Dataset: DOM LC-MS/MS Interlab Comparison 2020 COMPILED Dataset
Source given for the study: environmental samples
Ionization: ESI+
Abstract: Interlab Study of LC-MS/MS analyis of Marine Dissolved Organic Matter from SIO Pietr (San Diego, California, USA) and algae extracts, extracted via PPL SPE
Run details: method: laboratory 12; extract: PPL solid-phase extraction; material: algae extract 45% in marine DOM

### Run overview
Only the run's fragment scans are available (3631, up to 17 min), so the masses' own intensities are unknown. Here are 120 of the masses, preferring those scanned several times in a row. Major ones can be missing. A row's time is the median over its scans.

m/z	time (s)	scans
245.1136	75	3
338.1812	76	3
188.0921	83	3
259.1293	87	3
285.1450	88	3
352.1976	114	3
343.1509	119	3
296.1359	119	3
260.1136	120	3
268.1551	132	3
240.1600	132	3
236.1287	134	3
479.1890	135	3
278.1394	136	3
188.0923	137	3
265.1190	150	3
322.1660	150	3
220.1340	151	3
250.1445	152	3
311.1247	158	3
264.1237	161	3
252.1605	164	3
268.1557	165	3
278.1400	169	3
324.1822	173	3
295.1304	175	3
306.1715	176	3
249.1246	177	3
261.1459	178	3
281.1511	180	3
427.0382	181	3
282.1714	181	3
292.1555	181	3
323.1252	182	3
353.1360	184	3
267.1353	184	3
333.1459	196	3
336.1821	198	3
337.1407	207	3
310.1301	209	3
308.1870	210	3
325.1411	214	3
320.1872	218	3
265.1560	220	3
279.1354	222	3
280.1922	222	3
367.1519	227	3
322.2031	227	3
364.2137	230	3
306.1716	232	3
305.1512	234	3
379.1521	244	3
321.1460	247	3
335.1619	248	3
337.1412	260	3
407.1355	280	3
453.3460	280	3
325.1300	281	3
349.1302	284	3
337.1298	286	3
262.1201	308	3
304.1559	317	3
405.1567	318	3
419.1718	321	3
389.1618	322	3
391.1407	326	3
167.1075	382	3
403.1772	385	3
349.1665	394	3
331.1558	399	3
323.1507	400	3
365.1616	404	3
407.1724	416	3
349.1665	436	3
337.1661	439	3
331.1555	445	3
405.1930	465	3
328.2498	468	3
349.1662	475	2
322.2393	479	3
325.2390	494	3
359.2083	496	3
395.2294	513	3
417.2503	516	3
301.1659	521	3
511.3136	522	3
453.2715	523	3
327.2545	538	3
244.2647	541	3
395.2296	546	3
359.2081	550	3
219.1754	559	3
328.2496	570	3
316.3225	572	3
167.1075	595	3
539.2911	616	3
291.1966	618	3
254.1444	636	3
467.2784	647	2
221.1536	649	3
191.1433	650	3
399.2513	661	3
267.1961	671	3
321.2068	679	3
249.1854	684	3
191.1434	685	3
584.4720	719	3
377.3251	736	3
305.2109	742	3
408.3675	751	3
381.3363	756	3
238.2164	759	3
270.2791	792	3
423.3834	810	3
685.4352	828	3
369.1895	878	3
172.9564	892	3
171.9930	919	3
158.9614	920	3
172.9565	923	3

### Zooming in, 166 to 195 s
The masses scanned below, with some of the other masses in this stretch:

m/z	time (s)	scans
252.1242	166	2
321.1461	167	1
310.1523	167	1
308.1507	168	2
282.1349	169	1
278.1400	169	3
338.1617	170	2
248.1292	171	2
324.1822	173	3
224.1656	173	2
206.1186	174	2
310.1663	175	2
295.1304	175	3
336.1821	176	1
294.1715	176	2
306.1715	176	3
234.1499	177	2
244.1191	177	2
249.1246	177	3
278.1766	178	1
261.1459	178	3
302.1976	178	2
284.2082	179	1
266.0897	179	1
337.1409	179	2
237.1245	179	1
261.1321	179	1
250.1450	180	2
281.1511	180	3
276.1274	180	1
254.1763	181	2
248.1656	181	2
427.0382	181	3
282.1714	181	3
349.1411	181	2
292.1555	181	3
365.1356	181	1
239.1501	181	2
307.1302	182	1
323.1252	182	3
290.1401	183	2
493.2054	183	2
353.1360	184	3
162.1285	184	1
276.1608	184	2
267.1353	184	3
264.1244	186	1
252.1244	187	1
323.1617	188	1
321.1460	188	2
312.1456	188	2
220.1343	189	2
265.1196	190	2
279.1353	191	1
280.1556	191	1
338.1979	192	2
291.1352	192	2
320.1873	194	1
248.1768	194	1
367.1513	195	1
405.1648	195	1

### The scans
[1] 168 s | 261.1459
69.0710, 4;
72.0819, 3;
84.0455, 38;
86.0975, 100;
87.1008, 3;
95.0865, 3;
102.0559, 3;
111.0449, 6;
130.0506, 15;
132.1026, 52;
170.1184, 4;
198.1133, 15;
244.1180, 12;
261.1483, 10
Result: [M+H]+, C11H20N2O5, N(C(=O)CCC(N)C(=O)O)C(CC(C)C)C(=O)O, gamma-Glutamylleucine [level 2] Stereochemistry is not determined.
Peaks:
- 261.1483 C11H21N2O5+ (precursor)
- 244.1180 C11H18NO5+
- 198.1133 C10H16NO3+
- 170.1184 C9H16NO2+
- 132.1026 C6H14NO2+
- 130.0506 C5H8NO3+
- 102.0559 C4H8NO2+
- 86.0975 C5H12N+
- 84.0455 C4H6NO+

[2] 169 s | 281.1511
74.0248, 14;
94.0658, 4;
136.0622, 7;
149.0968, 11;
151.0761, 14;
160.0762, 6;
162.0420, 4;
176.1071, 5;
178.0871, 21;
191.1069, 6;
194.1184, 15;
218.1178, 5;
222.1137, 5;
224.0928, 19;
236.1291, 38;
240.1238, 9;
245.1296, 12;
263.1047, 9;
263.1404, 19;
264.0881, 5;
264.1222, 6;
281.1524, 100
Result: Composition C14H21N2O4+; not identified further. Estimated probability 0.91.
Peaks:
- 281.1524 C14H21N2O4+ (precursor)
- 263.1404 C14H19N2O3+
- 245.1296 C14H17N2O2+
- 240.1238 C12H18NO4+
- 236.1291 C13H18NO3+
- 224.0928 C11H14NO4+
- 222.1137 C12H16NO3+
- 218.1178 C13H16NO2+
- 194.1184 C11H16NO2+
- 191.1069 C12H15O2+
- 178.0871 C10H12NO2+
- 176.1071 C11H14NO+
- 160.0762 C10H10NO+
- 151.0761 C9H11O2+
- 149.0968 C10H13O+
- 136.0622 C4H10NO4+
- 94.0658 C6H8N+
- 74.0248 C2H4NO2+

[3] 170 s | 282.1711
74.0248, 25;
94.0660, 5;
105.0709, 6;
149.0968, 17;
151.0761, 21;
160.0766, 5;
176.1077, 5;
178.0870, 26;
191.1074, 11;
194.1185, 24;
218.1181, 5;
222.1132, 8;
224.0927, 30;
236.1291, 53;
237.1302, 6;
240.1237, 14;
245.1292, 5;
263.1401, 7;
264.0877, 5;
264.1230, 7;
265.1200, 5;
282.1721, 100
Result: Composition C15H24NO4+; not identified further. Estimated probability 1.00.
Peaks:
- 282.1721 C15H24NO4+ (precursor)
- 240.1237 C12H18NO4+
- 236.1291 C13H18NO3+
- 224.0927 C11H14NO4+
- 222.1132 C12H16NO3+
- 218.1181 C13H16NO2+
- 194.1185 C11H16NO2+
- 191.1074 C12H15O2+
- 178.0870 C10H12NO2+
- 176.1077 C11H14NO+
- 151.0761 C9H11O2+
- 149.0968 C10H13O+
- 105.0709 C8H9+
- 94.0660 C6H8N+
- 74.0248 C2H4NO2+

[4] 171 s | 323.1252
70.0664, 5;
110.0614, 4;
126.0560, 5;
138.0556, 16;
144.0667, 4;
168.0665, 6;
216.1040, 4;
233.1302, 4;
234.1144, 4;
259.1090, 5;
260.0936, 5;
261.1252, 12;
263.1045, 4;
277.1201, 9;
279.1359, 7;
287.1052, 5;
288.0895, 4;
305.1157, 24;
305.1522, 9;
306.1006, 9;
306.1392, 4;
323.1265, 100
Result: Composition C15H19N2O6+; not identified further. Estimated probability 0.98.
Peaks:
- 323.1265 C15H19N2O6+ (precursor)
- 306.1006 C15H16NO6+
- 305.1157 C15H17N2O5+
- 288.0895 C15H14NO5+
- 287.1052 C15H15N2O4+
- 279.1359 C14H19N2O4+
- 277.1201 C14H17N2O4+
- 263.1045 C13H15N2O4+
- 261.1252 C14H17N2O3+
- 260.0936 C14H14NO4+
- 259.1090 C14H15N2O3+
- 234.1144 C13H16NO3+
- 233.1302 C13H17N2O2+
- 216.1040 C13H14NO2+
- 168.0665 C8H10NO3+
- 144.0667 C6H10NO3+
- 138.0556 C7H8NO2+
- 126.0560 C6H8NO2+
- 110.0614 C6H8NO+
- 70.0664 C4H8N+

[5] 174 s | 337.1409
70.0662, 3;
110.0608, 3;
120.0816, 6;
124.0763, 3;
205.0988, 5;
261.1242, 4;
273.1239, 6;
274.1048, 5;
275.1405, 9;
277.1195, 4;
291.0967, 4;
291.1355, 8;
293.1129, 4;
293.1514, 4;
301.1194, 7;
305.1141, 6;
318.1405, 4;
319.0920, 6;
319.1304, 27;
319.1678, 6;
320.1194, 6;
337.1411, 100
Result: Composition C16H21N2O6+; not identified further. Estimated probability 0.99.
Peaks:
- 337.1411 C16H21N2O6+ (precursor)
- 319.1304 C16H19N2O5+
- 305.1141 C15H17N2O5+
- 301.1194 C16H17N2O4+
- 293.1514 C15H21N2O4+
- 291.1355 C15H19N2O4+
- 277.1195 C14H17N2O4+
- 275.1405 C15H19N2O3+
- 273.1239 C15H17N2O3+
- 261.1242 C14H17N2O3+
- 205.0988 C11H13N2O2+
- 124.0763 C7H10NO+
- 120.0816 C8H10N+
- 110.0608 C6H8NO+
- 70.0662 C4H8N+

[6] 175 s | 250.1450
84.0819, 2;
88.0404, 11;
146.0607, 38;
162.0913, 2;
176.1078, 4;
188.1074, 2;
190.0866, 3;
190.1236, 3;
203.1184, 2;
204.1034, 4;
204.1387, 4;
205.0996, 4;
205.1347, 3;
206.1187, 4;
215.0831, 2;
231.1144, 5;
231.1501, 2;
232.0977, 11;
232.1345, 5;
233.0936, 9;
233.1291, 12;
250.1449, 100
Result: Composition C14H20NO3+; not identified further. Estimated probability 0.99.
Peaks:
- 250.1449 C14H20NO3+ (precursor)
- 232.1345 C14H18NO2+
- 206.1187 C12H16NO2+
- 204.1387 C13H18NO+
- 204.1034 C12H14NO2+
- 190.1236 C12H16NO+
- 190.0866 C11H12NO2+
- 188.1074 C12H14NO+
- 176.1078 C11H14NO+
- 146.0607 C9H8NO+
- 88.0404 C3H6NO2+
- 84.0819 C5H10N+

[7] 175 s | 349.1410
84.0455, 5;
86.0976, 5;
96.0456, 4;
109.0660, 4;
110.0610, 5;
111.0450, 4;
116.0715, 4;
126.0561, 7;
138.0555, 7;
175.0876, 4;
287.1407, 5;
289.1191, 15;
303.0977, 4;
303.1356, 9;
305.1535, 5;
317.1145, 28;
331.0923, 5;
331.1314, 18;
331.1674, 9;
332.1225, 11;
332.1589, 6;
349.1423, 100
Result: Composition C17H21N2O6+; not identified further. Estimated probability 0.99.
Peaks:
- 349.1423 C17H21N2O6+ (precursor)
- 331.1314 C17H19N2O5+
- 317.1145 C16H17N2O5+
- 303.1356 C16H19N2O4+
- 303.0977 C15H15N2O5+
- 289.1191 C15H17N2O4+
- 287.1407 C16H19N2O3+
- 175.0876 C10H11N2O+
- 138.0555 C7H8NO2+
- 126.0561 C6H8NO2+
- 116.0715 C5H10NO2+
- 111.0450 C6H7O2+
- 110.0610 C6H8NO+
- 109.0660 C7H9O+
- 96.0456 C5H6NO+
- 86.0976 C5H12N+
- 84.0455 C4H6NO+

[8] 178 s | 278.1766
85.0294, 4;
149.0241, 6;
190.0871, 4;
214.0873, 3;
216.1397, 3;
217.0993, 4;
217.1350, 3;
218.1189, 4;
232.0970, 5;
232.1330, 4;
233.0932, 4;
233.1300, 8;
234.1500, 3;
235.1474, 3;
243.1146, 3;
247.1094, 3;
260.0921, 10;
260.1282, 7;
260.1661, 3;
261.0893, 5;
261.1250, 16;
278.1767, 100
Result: Tentative composition C16H24NO3+.

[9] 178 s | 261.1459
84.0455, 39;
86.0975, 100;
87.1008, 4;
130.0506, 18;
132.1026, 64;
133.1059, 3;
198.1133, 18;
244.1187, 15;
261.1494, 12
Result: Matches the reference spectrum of gamma-Glutamylleucine. Formula C11H20N2O5, ion [M+H]+, structure C(CC(C)C)(NC(=O)CCC(N)C(=O)O)C(=O)O. Isomers are not excluded.
Peaks:
- 244.1187 C11H18NO5+
- 198.1133 C10H16NO3+
- 132.1026 C6H14NO2+
- 130.0506 C5H8NO3+
- 86.0975 C5H12N+
- 84.0455 C4H6NO+

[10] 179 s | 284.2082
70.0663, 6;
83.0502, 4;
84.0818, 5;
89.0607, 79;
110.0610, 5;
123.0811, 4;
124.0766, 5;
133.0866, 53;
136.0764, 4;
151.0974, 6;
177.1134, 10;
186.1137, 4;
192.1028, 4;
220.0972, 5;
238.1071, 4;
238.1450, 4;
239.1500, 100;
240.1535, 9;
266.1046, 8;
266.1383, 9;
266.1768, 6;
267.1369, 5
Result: Tentatively 3,6,9,12,15-Pentaoxaheptadecan-1-ol, CCOCCOCCOCCOCCOCCO (C12H26O6, [M+NH4]+). Estimated probability 0.51.
Peaks:
- 239.1500 C10H23O6+
- 151.0974 C6H15O4+
- 89.0607 C4H9O2+
Ranked candidates for C12H26O6 [M+NH4]+:
- 3,6,9,12,15-Pentaoxaheptadecan-1-ol, CCOCCOCCOCCOCCOCCO, p=51%
- other, p=49%

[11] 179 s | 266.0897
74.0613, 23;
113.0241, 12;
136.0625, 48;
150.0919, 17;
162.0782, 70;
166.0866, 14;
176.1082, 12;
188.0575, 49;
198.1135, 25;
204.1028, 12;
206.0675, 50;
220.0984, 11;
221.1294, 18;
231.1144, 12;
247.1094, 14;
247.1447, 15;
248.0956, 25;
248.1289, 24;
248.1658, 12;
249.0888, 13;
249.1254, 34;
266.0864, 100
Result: Composition C10H12N5O4+; not identified further. A better scan would help confirm this.

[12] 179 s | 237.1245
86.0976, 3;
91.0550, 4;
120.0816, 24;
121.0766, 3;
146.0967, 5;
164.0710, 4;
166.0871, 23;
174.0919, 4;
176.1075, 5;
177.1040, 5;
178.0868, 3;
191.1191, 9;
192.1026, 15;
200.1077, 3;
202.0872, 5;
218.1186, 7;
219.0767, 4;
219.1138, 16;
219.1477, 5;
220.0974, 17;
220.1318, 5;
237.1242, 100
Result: Composition C12H17N2O3+; not identified further. Estimated probability 1.00.
Peaks:
- 237.1242 C12H17N2O3+ (precursor)
- 220.0974 C12H14NO3+
- 219.1138 C12H15N2O2+
- 202.0872 C12H12NO2+
- 192.1026 C11H14NO2+
- 191.1191 C11H15N2O+
- 178.0868 C10H12NO2+
- 177.1040 C10H13N2O+
- 176.1075 C11H14NO+
- 174.0919 C11H12NO+
- 166.0871 C9H12NO2+
- 164.0710 C9H10NO2+
- 146.0967 C10H12N+
- 121.0766 C7H9N2+
- 120.0816 C8H10N+
- 91.0550 C7H7+
- 86.0976 C5H12N+

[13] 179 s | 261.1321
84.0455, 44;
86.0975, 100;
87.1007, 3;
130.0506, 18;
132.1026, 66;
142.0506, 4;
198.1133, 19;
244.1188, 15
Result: Low-mass fragments fit 86.0975 C5H12N+, 84.0455 C4H6NO+. No confident formula. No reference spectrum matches.

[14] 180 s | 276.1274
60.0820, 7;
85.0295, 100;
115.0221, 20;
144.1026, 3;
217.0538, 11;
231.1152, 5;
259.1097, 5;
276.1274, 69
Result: Tentative composition C12H22NO4S+. Estimated probability 0.88.
Peaks:
- 276.1274 C12H22NO4S+ (precursor)
- 217.0538 C9H13O4S+
- 115.0221 C5H7OS+
- 85.0295 C4H5O2+
- 60.0820 C3H10N+

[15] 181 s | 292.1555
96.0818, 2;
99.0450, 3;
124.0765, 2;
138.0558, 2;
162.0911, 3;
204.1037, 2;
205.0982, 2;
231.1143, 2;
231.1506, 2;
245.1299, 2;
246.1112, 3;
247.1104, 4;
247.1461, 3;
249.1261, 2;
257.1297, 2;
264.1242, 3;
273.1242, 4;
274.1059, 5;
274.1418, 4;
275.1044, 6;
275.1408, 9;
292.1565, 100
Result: Tentative composition C16H22NO4+.

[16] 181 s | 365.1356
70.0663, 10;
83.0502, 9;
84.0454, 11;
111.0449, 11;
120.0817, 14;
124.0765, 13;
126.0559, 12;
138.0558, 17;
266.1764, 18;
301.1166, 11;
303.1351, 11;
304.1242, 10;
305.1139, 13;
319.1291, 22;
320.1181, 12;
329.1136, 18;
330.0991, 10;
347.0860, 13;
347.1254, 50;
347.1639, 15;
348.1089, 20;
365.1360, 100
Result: Tentative composition C17H21N2O7+. Estimated probability 0.78.
Peaks:
- 365.1360 C17H21N2O7+ (precursor)
- 348.1089 C17H18NO7+
- 347.1254 C17H19N2O6+
- 330.0991 C17H16NO6+
- 329.1136 C17H17N2O5+
- 319.1291 C16H19N2O5+
- 305.1139 C15H17N2O5+
- 303.1351 C16H19N2O4+
- 301.1166 C13H19NO7+•
- 138.0558 C7H8NO2+
- 126.0559 C6H8NO2+
- 124.0765 C7H10NO+
- 120.0817 C8H10N+
- 111.0449 C6H7O2+
- 84.0454 C4H6NO+
- 83.0502 C5H7O+
- 70.0663 C4H8N+

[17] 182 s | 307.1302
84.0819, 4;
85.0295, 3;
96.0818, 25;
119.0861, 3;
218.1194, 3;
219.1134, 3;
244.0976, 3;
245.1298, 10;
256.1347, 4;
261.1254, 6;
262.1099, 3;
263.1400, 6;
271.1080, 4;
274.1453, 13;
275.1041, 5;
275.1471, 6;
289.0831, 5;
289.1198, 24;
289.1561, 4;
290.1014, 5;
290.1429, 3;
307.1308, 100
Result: Composition C15H19N2O5+; not identified further. Estimated probability 0.97.
Peaks:
- 307.1308 C15H19N2O5+ (precursor)
- 289.1198 C15H17N2O4+
- 275.1041 C14H15N2O4+
- 271.1080 C15H15N2O3+
- 263.1400 C14H19N2O3+
- 262.1099 C14H16NO4+
- 261.1254 C14H17N2O3+
- 245.1298 C14H17N2O2+
- 244.0976 C14H14NO3+
- 219.1134 C12H15N2O2+
- 218.1194 C13H16NO2+
- 119.0861 C9H11+
- 96.0818 C6H10N+
- 85.0295 C4H5O2+
- 84.0819 C5H10N+

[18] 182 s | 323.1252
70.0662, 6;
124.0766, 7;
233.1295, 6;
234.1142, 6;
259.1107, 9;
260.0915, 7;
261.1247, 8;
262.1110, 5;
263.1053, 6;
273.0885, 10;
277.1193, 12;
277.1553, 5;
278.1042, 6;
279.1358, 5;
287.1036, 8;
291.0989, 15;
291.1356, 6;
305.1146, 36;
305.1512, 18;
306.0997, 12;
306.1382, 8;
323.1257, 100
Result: Composition C15H19N2O6+; not identified further. Estimated probability 0.99.
Peaks:
- 323.1257 C15H19N2O6+ (precursor)
- 306.0997 C15H16NO6+
- 305.1146 C15H17N2O5+
- 291.0989 C14H15N2O5+
- 287.1036 C15H15N2O4+
- 279.1358 C14H19N2O4+
- 278.1042 C14H16NO5+
- 277.1193 C14H17N2O4+
- 273.0885 C14H13N2O4+
- 263.1053 C13H15N2O4+
- 261.1247 C14H17N2O3+
- 259.1107 C14H15N2O3+
- 234.1142 C13H16NO3+
- 233.1295 C13H17N2O2+
- 124.0766 C7H10NO+
- 70.0662 C4H8N+

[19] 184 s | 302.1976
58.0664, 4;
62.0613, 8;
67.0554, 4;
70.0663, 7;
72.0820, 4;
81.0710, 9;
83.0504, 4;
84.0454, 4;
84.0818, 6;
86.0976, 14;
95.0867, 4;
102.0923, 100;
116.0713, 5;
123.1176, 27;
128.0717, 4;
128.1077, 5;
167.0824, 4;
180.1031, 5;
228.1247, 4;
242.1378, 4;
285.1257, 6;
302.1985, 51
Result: Tentatively CC1(C)CC(OC(=O)CCC(=O)O)CC(C)(C)N1CCO (C15H27NO5, [M+H]+). A better scan would help confirm this. Estimated probability 0.57.
Peaks:
- 302.1985 C15H28NO5+ (precursor)
- 228.1247 C11H18NO4+
- 128.1077 C7H14NO+
- 128.0717 C6H10NO2+
- 123.1176 C9H15+
- 116.0713 C5H10NO2+
- 102.0923 C5H12NO+
- 86.0976 C5H12N+
- 84.0818 C5H10N+
- 84.0454 C4H6NO+
- 83.0504 C5H7O+
- 81.0710 C6H9+
- 70.0663 C4H8N+
- 62.0613 C2H8NO+
Ranked candidates for C15H27NO5 [M+H]+:
- CC1(C)CC(OC(=O)CCC(=O)O)CC(C)(C)N1CCO, p=57%
- CC1(C)CC(O)CC(C)(C)N1CCOC(=O)CCC(=O)O, p=4%
- CCON1C(C)(C)CC(OC(=O)CCC(=O)O)CC1(C)C, p=3%
- CC(O)N1C(C)(C)CC(OC(=O)CCC(=O)O)CC1(C)C, p=3%
- other, p=33%

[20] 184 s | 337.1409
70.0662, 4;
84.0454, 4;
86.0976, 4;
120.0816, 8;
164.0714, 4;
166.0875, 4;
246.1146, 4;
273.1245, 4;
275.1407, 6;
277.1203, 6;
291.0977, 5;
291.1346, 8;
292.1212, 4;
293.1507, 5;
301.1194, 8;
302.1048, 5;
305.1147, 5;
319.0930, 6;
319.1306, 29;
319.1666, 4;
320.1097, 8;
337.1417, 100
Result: Likely formula C16H20N2O6 ([M+H]+, ion C16H21N2O6+). Estimated probability 0.72.
Peaks:
- 337.1417 C16H21N2O6+ (precursor)
- 319.1306 C16H19N2O5+
- 305.1147 C15H17N2O5+
- 302.1048 C16H16NO5+
- 301.1194 C16H17N2O4+
- 293.1507 C15H21N2O4+
- 292.1212 C15H18NO5+
- 291.1346 C15H19N2O4+
- 291.0977 C14H15N2O5+
- 277.1203 C14H17N2O4+
- 275.1407 C15H19N2O3+
- 273.1245 C15H17N2O3+
- 246.1146 C14H16NO3+
- 166.0875 C9H12NO2+
- 164.0714 C9H10NO2+
- 120.0816 C8H10N+
- 86.0976 C5H12N+
- 84.0454 C4H6NO+
- 70.0662 C4H8N+
Ranked candidates for C16H20N2O6 [M+H]+:
- Pyriferine C, COc1ccc(C)c(C(=O)C2(C)N=C(O)CCC(N)C(=O)O2)c1O, p=26%
- other, p=74%

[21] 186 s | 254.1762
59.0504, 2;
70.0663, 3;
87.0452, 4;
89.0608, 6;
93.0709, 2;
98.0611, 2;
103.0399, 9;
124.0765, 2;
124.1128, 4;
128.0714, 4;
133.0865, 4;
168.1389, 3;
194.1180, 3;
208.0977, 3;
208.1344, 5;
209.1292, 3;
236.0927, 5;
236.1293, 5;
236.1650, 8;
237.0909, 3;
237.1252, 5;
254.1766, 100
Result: Composition C14H24NO3+; not identified further. Estimated probability 0.97.
Peaks:
- 254.1766 C14H24NO3+ (precursor)
- 236.1650 C14H22NO2+
- 208.1344 C12H18NO2+
- 194.1180 C11H16NO2+
- 168.1389 C10H18NO+
- 128.0714 C6H10NO2+
- 124.1128 C8H14N+
- 124.0765 C7H10NO+
- 103.0399 C4H7O3+
- 98.0611 C5H8NO+
- 93.0709 C7H9+
- 87.0452 C4H7O2+
- 70.0663 C4H8N+
- 59.0504 C3H7O+

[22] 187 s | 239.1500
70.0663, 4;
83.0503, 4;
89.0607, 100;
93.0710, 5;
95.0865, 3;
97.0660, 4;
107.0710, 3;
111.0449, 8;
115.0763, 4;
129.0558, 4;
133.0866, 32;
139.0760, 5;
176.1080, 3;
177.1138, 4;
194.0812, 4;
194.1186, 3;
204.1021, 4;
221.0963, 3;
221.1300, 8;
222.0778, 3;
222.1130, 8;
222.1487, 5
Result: Likely pentaethylene glycol, OCCOCCOCCOCCOCCO (C10H22O6, [M+H]+). Estimated probability 0.75.
Peaks:
- 139.0760 C8H11O2+
- 111.0449 C6H7O2+
- 97.0660 C6H9O+
- 93.0710 C7H9+
- 89.0607 C4H9O2+ from *CCOCCO
Ranked candidates for C10H22O6 [M+H]+:
- pentaethylene glycol, OCCOCCOCCOCCOCCO, p=75%
- other, p=25%

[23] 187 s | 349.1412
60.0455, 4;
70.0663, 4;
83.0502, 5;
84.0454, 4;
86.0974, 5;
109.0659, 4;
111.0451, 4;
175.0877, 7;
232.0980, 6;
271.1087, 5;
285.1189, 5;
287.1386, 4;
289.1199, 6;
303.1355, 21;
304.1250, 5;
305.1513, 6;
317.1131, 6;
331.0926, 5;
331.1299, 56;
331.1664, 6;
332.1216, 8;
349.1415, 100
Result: Likely formula C17H20N2O6 ([M+H]+, ion C17H21N2O6+). Estimated probability 0.83.
Peaks:
- 349.1415 C17H21N2O6+ (precursor)
- 331.1299 C17H19N2O5+
- 305.1513 C16H21N2O4+
- 303.1355 C16H19N2O4+
- 289.1199 C15H17N2O4+
- 271.1087 C15H15N2O3+
- 232.0980 C13H14NO3+
- 175.0877 C10H11N2O+
- 111.0451 C6H7O2+
- 109.0659 C7H9O+
- 86.0974 C5H12N+
- 84.0454 C4H6NO+
- 83.0502 C5H7O+
- 70.0663 C4H8N+
- 60.0455 C2H6NO+

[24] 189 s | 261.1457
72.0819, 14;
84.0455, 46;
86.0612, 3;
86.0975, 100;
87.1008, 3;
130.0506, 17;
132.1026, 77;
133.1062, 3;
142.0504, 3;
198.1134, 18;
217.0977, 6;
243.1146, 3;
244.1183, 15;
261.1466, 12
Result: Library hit: gamma-Glutamylleucine; C11H20N2O5; [M+H]+; CC(C)CC(NC(=O)CCC(N)C(=O)O)C(=O)O. A positional isomer or stereoisomer could give the same spectrum.
Peaks:
- 261.1466 C11H21N2O5+ (precursor)
- 244.1183 C11H18NO5+
- 198.1134 C10H16NO3+
- 142.0504 C6H8NO3+
- 132.1026 C6H14NO2+
- 130.0506 C5H8NO3+
- 86.0975 C5H12N+
- 86.0612 C4H8NO+
- 84.0455 C4H6NO+

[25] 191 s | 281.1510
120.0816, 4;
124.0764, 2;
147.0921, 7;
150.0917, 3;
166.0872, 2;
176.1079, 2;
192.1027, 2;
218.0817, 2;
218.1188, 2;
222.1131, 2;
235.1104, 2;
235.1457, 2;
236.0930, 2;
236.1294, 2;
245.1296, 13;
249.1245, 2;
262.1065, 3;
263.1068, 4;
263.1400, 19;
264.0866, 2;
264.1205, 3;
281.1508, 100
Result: Composition C14H21N2O4+; not identified further. Estimated probability 0.97.
Peaks:
- 281.1508 C14H21N2O4+ (precursor)
- 263.1400 C14H19N2O3+
- 249.1245 C13H17N2O3+
- 245.1296 C14H17N2O2+
- 236.1294 C13H18NO3+
- 236.0930 C12H14NO4+
- 235.1457 C13H19N2O2+
- 235.1104 C12H15N2O3+
- 222.1131 C12H16NO3+
- 218.1188 C13H16NO2+
- 218.0817 C12H12NO3+
- 192.1027 C11H14NO2+
- 176.1079 C11H14NO+
- 166.0872 C9H12NO2+
- 150.0917 C9H12NO+
- 147.0921 C9H11N2+
- 124.0764 C7H10NO+
- 120.0816 C8H10N+
Ranked candidates for C14H20N2O4 [M+H]+:
- CC(=O)C(C=NCCN=CC(C(C)=O)C(C)=O)C(C)=O, p=6%
- CCC(C)C(N=Cc1c(CO)cnc(C)c1O)C(=O)O, p=4%
- 1,2-bis(7-oxoazepan-2-yl)ethane-1,2-dione, O=C1CCCCC(C(=O)C(=O)C2CCCCC(=O)N2)N1, p=4%
- other, p=86%

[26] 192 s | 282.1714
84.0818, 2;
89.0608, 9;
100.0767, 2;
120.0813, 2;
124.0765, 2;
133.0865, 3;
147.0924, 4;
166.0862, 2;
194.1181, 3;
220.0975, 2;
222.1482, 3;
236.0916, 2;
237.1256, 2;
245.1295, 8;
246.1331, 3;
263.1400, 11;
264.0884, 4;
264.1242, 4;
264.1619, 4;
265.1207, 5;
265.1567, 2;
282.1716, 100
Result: Tentative composition C15H24NO4+. Estimated probability 0.52.
Peaks:
- 282.1716 C15H24NO4+ (precursor)
- 264.1619 C15H22NO3+
- 220.0975 C12H14NO3+
- 194.1181 C11H16NO2+
- 166.0862 C9H12NO2+
- 124.0765 C7H10NO+
- 120.0813 C8H10N+
- 100.0767 C5H10NO+
- 84.0818 C5H10N+

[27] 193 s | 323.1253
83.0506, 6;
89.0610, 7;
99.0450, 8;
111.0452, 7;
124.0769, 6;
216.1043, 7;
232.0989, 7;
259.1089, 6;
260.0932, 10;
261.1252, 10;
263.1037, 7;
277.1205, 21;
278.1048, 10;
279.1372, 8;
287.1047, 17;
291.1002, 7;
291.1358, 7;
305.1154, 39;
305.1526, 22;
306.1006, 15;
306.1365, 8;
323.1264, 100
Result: Composition C15H19N2O6+; not identified further. Estimated probability 0.99.
Peaks:
- 323.1264 C15H19N2O6+ (precursor)
- 306.1006 C15H16NO6+
- 305.1154 C15H17N2O5+
- 291.1002 C14H15N2O5+
- 287.1047 C15H15N2O4+
- 279.1372 C14H19N2O4+
- 278.1048 C14H16NO5+
- 277.1205 C14H17N2O4+
- 263.1037 C13H15N2O4+
- 261.1252 C14H17N2O3+
- 260.0932 C14H14NO4+
- 259.1089 C14H15N2O3+
- 232.0989 C13H14NO3+
- 216.1043 C13H14NO2+
- 124.0769 C7H10NO+
- 111.0452 C6H7O2+
- 99.0450 C5H7O2+
- 89.0610 C4H9O2+
- 83.0506 C5H7O+

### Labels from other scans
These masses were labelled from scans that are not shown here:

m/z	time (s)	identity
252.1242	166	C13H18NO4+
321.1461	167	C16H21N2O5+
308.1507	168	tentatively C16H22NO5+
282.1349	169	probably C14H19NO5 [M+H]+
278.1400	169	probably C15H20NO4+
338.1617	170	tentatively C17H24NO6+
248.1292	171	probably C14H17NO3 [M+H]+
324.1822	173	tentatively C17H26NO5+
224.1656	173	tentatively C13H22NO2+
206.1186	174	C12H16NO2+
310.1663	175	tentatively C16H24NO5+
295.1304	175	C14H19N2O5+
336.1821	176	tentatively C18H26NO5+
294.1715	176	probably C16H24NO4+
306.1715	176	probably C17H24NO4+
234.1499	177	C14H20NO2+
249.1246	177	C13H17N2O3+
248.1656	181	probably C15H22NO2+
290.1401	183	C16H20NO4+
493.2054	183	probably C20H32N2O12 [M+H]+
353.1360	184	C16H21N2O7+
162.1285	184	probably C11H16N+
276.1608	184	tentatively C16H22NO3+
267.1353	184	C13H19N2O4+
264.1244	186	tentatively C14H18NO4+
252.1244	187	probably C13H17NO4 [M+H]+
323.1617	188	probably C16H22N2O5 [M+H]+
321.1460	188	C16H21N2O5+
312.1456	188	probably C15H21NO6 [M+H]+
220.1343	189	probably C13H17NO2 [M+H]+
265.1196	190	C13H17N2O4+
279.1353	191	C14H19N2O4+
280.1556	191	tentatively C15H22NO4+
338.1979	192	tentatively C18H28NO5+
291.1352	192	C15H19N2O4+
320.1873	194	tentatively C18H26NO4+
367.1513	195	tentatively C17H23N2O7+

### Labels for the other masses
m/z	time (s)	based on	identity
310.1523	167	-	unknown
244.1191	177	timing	probably [M+H-NH3]+ of the molecule that gives 261.1459 (putatively gamma-Glutamylleucine or an isomer)
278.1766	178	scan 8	tentatively C16H24NO3+
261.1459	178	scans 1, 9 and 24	putatively gamma-Glutamylleucine or an isomer, C11H20N2O5 [M+H]+
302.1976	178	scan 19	tentatively CC1(C)CC(OC(=O)CCC(=O)O)CC(C)(C)N1CCO, C15H27NO5 [M+H]+, usually a lab contaminant
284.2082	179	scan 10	tentatively 3,6,9,12,15-Pentaoxaheptadecan-1-ol, C12H26O6 [M+NH4]+, usually a lab contaminant
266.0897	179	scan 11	probably C10H12N5O4+
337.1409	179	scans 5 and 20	probably C16H20N2O6 [M+H]+
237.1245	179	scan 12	C12H17N2O3+
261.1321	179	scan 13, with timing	probably [M+Na]+ of the molecule that gives 239.1501 (likely pentaethylene glycol), usually a lab contaminant
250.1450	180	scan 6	C14H20NO3+
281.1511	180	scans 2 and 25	C14H21N2O4+
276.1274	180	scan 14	tentatively C12H22NO4S+
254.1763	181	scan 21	C14H24NO3+
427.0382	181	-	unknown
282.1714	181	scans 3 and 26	C15H24NO4+
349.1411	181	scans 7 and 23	probably C17H20N2O6 [M+H]+
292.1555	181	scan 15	tentatively C16H22NO4+
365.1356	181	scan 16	tentatively C17H21N2O7+
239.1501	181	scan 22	likely pentaethylene glycol, C10H22O6 [M+H]+, usually a lab contaminant
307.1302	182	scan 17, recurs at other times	C15H19N2O5+ (perhaps background, or a peak's tail)
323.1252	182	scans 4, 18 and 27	C15H19N2O6+
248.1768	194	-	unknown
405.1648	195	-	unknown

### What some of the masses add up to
- At 178 s, 2 masses probably come from one molecule, putatively gamma-Glutamylleucine or an isomer (C11H20N2O5): 261.1459 [M+H]+ and 244.1191 [M+H-NH3]+.
- At 181 s, 2 masses probably come from one molecule, likely pentaethylene glycol (C10H22O6), usually a lab contaminant: 239.1501 [M+H]+ and 261.1321 [M+Na]+.